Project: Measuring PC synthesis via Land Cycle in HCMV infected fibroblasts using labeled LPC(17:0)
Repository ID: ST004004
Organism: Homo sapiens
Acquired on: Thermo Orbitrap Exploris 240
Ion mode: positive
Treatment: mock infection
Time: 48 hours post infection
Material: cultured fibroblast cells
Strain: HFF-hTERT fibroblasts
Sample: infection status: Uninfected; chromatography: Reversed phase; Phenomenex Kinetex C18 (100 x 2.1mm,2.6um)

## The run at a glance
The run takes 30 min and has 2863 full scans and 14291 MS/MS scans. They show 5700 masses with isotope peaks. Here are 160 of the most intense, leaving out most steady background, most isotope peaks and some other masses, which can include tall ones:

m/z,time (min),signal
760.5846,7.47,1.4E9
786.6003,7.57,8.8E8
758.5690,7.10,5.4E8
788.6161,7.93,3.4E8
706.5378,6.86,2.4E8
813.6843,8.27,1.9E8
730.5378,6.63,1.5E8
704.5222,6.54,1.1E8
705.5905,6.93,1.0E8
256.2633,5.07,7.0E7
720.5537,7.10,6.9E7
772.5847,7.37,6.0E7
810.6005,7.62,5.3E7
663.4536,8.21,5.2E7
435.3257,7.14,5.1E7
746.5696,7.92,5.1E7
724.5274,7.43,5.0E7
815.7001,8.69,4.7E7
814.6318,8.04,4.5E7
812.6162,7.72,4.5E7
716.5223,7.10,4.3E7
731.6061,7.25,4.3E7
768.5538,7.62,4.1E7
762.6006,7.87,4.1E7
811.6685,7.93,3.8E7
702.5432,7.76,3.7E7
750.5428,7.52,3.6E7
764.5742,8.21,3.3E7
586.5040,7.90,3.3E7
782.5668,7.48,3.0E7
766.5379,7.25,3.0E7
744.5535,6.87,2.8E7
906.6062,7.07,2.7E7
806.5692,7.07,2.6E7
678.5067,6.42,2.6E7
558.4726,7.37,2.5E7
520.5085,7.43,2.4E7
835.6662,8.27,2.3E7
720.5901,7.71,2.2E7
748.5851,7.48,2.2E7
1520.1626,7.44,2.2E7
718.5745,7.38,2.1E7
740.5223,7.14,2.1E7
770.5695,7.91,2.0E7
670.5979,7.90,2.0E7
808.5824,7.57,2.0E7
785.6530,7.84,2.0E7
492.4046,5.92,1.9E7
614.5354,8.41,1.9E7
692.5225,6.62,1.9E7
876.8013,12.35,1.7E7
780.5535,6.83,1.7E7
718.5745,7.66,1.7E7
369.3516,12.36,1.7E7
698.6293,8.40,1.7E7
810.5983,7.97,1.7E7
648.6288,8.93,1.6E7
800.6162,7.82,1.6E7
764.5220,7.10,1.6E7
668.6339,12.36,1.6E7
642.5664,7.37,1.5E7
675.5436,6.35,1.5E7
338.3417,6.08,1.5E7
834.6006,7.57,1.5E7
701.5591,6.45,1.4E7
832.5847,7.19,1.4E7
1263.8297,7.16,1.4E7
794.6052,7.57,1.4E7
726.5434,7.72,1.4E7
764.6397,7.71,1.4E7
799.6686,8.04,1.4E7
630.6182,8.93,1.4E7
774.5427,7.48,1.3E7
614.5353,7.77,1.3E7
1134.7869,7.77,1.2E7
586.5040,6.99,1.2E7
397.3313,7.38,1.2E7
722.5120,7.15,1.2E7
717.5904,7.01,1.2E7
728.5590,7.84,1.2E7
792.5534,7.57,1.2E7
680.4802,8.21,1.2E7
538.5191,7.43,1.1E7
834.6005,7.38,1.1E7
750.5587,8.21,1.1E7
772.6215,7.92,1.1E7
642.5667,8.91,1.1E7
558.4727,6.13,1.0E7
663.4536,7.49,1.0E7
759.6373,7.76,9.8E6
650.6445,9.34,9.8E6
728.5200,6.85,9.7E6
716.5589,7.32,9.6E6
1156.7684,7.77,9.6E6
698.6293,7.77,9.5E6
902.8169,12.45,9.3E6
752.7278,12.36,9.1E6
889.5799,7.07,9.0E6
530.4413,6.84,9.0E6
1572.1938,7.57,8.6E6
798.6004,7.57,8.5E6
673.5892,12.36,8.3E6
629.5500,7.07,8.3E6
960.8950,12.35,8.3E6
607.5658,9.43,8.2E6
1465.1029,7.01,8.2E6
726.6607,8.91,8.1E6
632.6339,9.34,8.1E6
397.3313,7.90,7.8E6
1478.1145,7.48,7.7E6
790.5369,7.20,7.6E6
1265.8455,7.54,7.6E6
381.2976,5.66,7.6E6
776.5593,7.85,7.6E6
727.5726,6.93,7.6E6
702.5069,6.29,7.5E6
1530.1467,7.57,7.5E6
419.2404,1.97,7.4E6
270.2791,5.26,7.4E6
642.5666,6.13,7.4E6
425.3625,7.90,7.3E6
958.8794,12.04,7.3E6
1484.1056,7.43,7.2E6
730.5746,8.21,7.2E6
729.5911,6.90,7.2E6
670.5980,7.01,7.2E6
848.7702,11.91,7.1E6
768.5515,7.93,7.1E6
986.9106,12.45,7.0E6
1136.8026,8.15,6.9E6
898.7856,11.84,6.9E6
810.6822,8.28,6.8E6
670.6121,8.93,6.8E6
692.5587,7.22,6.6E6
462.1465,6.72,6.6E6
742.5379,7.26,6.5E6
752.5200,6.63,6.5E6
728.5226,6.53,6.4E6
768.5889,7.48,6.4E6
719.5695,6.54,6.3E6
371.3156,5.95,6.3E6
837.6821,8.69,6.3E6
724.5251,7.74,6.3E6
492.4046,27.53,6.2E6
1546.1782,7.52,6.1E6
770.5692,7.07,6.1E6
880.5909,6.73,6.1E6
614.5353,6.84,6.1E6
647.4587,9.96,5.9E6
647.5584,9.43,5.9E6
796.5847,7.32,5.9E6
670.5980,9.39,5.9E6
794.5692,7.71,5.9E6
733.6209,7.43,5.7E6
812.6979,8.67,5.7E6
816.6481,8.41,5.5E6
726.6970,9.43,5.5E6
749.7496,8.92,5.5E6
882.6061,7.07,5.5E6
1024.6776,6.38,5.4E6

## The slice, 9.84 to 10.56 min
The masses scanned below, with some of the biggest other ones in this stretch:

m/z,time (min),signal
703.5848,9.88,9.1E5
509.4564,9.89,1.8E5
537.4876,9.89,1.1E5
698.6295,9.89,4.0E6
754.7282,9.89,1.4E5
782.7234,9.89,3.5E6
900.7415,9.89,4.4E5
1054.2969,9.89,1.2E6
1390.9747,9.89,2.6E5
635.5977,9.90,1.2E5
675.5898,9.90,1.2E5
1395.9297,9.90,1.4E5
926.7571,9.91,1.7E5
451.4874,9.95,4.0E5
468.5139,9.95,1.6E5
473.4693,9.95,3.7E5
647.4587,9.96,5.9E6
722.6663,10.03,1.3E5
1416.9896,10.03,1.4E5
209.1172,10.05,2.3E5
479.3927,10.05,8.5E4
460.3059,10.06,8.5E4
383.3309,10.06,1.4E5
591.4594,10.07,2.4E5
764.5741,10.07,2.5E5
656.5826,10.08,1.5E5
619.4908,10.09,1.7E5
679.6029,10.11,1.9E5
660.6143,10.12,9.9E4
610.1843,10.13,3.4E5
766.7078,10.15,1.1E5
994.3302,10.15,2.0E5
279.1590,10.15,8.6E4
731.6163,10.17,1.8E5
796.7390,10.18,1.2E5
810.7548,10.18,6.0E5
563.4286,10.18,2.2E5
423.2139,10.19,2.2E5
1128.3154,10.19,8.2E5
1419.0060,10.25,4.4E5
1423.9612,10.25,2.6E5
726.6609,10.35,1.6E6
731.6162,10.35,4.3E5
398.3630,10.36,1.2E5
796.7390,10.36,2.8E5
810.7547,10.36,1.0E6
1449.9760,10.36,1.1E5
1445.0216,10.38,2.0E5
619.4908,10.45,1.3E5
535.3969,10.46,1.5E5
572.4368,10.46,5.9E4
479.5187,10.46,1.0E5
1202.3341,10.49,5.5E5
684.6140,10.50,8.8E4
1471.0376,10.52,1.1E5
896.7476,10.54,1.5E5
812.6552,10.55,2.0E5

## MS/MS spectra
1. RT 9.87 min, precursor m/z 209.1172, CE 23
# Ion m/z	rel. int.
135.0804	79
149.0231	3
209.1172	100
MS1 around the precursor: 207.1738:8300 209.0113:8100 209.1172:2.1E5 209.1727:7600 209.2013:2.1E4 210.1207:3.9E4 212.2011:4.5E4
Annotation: Composition C12H17O3+; not identified further.
Annotated peaks: 209.1172 = precursor | 135.0804 = C9H11O+ (C3H6O2 lost)

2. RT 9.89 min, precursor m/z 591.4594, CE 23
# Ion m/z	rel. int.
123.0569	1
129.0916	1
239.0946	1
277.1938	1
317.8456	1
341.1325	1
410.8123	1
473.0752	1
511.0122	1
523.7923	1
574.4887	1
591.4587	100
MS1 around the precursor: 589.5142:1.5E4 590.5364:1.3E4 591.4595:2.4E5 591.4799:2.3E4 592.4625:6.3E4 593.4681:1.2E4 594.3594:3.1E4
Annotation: Best ion formula, uncertain: C34H64NaO6+. This scan alone may not settle the call.

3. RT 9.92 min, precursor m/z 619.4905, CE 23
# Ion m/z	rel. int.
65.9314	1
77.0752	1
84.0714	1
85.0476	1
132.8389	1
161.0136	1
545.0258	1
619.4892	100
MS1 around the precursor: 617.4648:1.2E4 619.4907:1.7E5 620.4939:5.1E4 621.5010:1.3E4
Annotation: Best ion formula, uncertain: C36H68NaO6+. This scan alone may not settle the call.

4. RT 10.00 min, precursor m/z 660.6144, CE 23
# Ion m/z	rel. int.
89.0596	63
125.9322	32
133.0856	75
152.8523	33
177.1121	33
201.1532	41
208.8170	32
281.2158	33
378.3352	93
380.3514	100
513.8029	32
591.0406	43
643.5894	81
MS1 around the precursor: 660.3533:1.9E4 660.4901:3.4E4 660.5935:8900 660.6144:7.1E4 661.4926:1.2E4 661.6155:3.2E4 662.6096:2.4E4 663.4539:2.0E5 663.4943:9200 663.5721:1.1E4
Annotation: Reads as inorganic or metal-containing ion. This scan alone may not settle the call.

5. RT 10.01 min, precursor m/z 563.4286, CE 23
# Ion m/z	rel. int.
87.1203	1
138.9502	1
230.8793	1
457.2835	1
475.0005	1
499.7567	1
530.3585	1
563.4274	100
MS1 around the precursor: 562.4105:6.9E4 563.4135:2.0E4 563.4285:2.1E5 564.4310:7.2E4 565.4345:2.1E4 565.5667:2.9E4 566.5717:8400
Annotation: Composition C32H60NaO6+; not identified further. Another ion of the same compound would help confirm this.

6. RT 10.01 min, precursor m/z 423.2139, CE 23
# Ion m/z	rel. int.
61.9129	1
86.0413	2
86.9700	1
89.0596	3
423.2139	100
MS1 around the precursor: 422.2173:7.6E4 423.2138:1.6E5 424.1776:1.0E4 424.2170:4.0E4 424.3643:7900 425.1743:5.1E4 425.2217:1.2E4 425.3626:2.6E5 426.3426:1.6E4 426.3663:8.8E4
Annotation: Best ion formula, uncertain: C24H32NaO5+. Another ion of the same compound would help confirm this.

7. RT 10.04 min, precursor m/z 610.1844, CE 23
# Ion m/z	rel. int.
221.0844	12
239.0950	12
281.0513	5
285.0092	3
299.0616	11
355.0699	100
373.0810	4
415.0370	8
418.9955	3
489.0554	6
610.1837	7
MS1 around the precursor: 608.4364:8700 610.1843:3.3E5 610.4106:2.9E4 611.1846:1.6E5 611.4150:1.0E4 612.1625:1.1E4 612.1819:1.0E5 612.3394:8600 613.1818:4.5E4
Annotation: Reads as siloxane background ion.

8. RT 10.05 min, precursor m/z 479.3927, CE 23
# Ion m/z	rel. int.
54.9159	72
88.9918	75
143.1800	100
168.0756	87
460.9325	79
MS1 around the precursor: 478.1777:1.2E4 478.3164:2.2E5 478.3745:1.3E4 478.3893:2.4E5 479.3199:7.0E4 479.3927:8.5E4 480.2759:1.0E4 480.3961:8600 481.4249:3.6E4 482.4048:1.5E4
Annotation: Best ion formula, uncertain: C29H52NO4+. What was isolated is the M+1 isotope of that ion.

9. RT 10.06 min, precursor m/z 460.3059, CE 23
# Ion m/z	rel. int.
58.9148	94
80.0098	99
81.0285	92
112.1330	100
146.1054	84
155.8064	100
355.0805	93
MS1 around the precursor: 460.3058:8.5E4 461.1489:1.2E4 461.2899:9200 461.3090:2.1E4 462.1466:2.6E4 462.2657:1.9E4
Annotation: Best ion formula, uncertain: C27H42NO5+. Another ion of the same compound would help confirm this. Some main peaks are unassigned, so the spectrum may be mixed.

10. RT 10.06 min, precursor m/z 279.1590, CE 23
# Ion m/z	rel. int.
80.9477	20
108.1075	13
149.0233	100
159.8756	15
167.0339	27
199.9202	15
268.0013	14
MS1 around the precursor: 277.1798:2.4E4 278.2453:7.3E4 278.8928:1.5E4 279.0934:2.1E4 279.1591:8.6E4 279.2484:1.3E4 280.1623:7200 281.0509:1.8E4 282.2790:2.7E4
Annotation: Composition C16H23O4+; not identified further. This scan alone may not settle the call.
Structure candidates for C16H22O4 [M+H]+, most likely first: Diisobutyl phthalate, CC(C)COC(=O)c1ccccc1C(=O)OCC(C)C, p=0.19 | Octyl hydrogen phthalate, CCCCCCCCOC(=O)c1ccccc1C(=O)O, p=0.06 | Dibutyl phthalate, CCCCOC(=O)c1ccccc1C(=O)OCCCC, p=0.04 | something else, p=0.71
Annotated peaks: 167.0339 = C8H7O4+ | 149.0233 = C8H5O3+

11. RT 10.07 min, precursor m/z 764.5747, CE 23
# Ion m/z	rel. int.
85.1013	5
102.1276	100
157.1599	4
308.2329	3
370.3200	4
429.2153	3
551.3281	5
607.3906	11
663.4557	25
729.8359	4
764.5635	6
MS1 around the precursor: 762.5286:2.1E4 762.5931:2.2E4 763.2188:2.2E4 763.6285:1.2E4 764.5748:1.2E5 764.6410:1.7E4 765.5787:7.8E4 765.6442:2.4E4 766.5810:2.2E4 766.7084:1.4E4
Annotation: No confident formula. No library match.

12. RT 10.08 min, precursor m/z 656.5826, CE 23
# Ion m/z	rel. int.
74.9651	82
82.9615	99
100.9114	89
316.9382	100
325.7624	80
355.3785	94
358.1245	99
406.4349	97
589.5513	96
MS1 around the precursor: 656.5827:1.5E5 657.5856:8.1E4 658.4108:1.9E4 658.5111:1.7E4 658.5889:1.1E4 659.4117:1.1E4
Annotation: Reads as inorganic or metal-containing ion.

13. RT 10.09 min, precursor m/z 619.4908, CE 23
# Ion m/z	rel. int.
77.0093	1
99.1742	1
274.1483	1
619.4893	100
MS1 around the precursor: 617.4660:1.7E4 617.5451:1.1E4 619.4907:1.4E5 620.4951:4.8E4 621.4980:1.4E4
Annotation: Best ion formula, uncertain: C36H68NaO6+. This scan alone may not settle the call.

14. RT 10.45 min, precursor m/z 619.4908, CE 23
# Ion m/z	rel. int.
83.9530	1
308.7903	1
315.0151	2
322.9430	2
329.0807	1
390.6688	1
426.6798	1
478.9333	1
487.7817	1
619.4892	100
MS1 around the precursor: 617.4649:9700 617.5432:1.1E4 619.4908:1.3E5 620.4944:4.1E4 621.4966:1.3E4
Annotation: Composition C36H68NaO6+; not identified further. Another ion of the same compound would help confirm this.

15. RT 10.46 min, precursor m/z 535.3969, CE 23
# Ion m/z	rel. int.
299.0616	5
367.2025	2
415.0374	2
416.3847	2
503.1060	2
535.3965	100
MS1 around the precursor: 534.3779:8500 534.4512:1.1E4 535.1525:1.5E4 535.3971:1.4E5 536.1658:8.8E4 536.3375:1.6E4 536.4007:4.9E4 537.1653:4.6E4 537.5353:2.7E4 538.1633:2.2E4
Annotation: Best ion formula, uncertain: C30H56NaO6+. Another ion of the same compound would help confirm this.

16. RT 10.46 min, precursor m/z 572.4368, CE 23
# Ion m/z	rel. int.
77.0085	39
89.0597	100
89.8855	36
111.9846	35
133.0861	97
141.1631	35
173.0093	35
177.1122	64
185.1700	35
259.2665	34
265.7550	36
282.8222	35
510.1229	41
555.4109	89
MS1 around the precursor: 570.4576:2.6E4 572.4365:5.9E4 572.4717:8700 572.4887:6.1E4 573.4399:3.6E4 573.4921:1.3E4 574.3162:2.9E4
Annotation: Best ion formula, uncertain: C28H62NO10+. The spectrum may be mixed.
Structure candidates for C28H58O10 [M+NH4]+, most likely first: CCCCCCCCCCOCCOCCOCCOCCOCCOCCOCCOCCOCCO, p=0.16 | something else, p=0.84
Annotated peaks: 555.4109 = C28H59O10+ (NH3 lost) | 177.1122 = C8H17O4+ | 141.1631 = C10H21+ | 133.0861 = C6H13O3+ | 89.0597 = C4H9O2+

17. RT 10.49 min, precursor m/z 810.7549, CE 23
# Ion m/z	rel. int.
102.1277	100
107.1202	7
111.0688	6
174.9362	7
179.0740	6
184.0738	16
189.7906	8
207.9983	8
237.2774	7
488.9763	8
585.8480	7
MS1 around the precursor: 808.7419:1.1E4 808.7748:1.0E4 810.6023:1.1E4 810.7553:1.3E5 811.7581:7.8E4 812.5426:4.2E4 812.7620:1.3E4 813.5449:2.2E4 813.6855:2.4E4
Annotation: Best ion formula, uncertain: C50H100NO6+. This scan alone may not settle the call.
Annotated peaks: 102.1277 = C6H16N+

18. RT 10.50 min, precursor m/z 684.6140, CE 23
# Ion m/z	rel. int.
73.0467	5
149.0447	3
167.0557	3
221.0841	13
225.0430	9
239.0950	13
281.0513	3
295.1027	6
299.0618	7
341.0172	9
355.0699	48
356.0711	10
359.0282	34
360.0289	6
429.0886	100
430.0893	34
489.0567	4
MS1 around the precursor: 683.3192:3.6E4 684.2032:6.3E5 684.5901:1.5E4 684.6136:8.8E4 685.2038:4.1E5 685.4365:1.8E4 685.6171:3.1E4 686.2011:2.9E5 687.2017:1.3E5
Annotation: Reads as siloxane background ion. The spectrum may be mixed.

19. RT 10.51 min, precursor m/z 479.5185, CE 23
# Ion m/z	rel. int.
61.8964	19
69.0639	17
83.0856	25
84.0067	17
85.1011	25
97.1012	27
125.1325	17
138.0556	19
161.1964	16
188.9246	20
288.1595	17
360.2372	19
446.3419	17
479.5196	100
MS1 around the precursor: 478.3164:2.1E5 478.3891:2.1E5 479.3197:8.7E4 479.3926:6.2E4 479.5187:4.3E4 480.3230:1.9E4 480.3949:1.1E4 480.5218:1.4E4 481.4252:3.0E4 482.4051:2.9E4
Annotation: Best ion formula, uncertain: C33H67O+. This scan alone may not settle the call. The spectrum may be mixed.

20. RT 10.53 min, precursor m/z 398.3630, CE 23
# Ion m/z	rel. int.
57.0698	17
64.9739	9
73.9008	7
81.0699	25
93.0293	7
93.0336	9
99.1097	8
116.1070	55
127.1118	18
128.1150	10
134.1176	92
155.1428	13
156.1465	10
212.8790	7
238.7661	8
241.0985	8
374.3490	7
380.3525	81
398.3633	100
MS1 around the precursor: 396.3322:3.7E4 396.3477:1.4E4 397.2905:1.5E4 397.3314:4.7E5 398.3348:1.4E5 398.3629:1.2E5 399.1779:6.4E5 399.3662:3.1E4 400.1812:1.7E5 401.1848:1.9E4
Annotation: Tentatively the lipid FA 18:1 amide of diisopropanolamine (C24H47NO3, [M+H]+). The spectrum may be mixed.
Annotated peaks: 398.3633 = precursor | 380.3525 = C24H46NO2+ (H2O lost) | 155.1428 = C10H19O+ | 134.1176 = C6H16NO2+ | 127.1118 = C8H15O+ | 116.1070 = C6H14NO+ | 93.0336 = C6H5O+ | 81.0699 = C6H9+ | 57.0698 = C4H9+

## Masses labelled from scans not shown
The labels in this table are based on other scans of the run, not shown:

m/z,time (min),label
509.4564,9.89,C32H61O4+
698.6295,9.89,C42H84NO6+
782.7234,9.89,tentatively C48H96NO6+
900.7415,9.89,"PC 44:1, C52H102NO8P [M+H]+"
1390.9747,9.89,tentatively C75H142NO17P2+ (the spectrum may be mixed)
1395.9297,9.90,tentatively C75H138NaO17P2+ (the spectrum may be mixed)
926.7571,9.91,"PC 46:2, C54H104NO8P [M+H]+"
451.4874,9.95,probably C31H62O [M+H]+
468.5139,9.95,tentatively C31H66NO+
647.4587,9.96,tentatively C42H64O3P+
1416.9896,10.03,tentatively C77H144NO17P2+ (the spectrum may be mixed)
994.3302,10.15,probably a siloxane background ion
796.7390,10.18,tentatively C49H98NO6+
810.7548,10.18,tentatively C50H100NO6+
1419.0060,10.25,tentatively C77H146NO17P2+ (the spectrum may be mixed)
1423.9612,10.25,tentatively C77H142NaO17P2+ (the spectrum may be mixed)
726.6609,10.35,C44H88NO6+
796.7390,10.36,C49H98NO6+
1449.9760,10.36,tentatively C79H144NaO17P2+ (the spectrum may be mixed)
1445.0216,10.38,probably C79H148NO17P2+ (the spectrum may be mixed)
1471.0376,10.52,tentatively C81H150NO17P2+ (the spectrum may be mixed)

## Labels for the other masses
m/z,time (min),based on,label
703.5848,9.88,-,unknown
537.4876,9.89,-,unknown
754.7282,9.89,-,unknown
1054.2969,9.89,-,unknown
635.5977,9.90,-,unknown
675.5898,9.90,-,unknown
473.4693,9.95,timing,probably [M+Na]+ of the molecule that gives 451.4874 (C31H62O)
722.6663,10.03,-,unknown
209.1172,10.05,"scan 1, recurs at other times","C12H17O3+ (perhaps background, or a peak's tail)"
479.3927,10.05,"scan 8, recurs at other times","perhaps an isotope peak of C29H52NO4+ (perhaps background, or a peak's tail)"
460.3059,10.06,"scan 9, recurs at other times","tentatively C27H42NO5+ (the spectrum may be mixed) (perhaps background, or a peak's tail)"
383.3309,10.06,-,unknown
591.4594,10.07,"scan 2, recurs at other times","tentatively C34H64NaO6+ (perhaps background, or a peak's tail)"
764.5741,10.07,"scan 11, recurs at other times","unknown (perhaps background, or a peak's tail)"
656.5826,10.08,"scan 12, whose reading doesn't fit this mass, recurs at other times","unknown (perhaps background, or a peak's tail)"
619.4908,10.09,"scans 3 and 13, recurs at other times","tentatively C36H68NaO6+ (perhaps background, or a peak's tail)"
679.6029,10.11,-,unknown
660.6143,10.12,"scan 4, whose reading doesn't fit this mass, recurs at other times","unknown (perhaps background, or a peak's tail)"
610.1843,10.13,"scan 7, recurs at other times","probably a siloxane background ion (perhaps background, or a peak's tail)"
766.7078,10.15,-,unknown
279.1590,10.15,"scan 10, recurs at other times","probably C16H23O4+ (perhaps background, or a peak's tail)"
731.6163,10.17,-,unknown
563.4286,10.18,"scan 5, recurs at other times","probably C32H60NaO6+ (perhaps background, or a peak's tail)"
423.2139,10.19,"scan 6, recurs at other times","tentatively C24H32NaO5+ (perhaps background, or a peak's tail)"
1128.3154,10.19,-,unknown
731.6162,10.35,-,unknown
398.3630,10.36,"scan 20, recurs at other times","tentatively FA 18:1 amide of diisopropanolamine, C24H47NO3 [M+H]+ (the spectrum may be mixed), usually a lab contaminant (perhaps background, or a peak's tail)"
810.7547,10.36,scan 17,tentatively C50H100NO6+
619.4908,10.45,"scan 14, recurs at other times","probably C36H68NaO6+ (perhaps background, or a peak's tail)"
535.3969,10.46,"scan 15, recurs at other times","tentatively C30H56NaO6+ (perhaps background, or a peak's tail)"
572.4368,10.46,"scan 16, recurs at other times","tentatively C28H62NO10+ (the spectrum may be mixed) (perhaps background, or a peak's tail)"
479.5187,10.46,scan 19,tentatively C33H67O+ (the spectrum may be mixed)
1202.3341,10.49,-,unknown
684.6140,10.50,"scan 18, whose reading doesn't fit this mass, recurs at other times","unknown (perhaps background, or a peak's tail)"
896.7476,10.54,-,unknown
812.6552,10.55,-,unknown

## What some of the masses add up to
- At 9.95 min, 2 masses probably come from one molecule, C31H62O: 451.4874 [M+H]+ and 473.4693 [M+Na]+.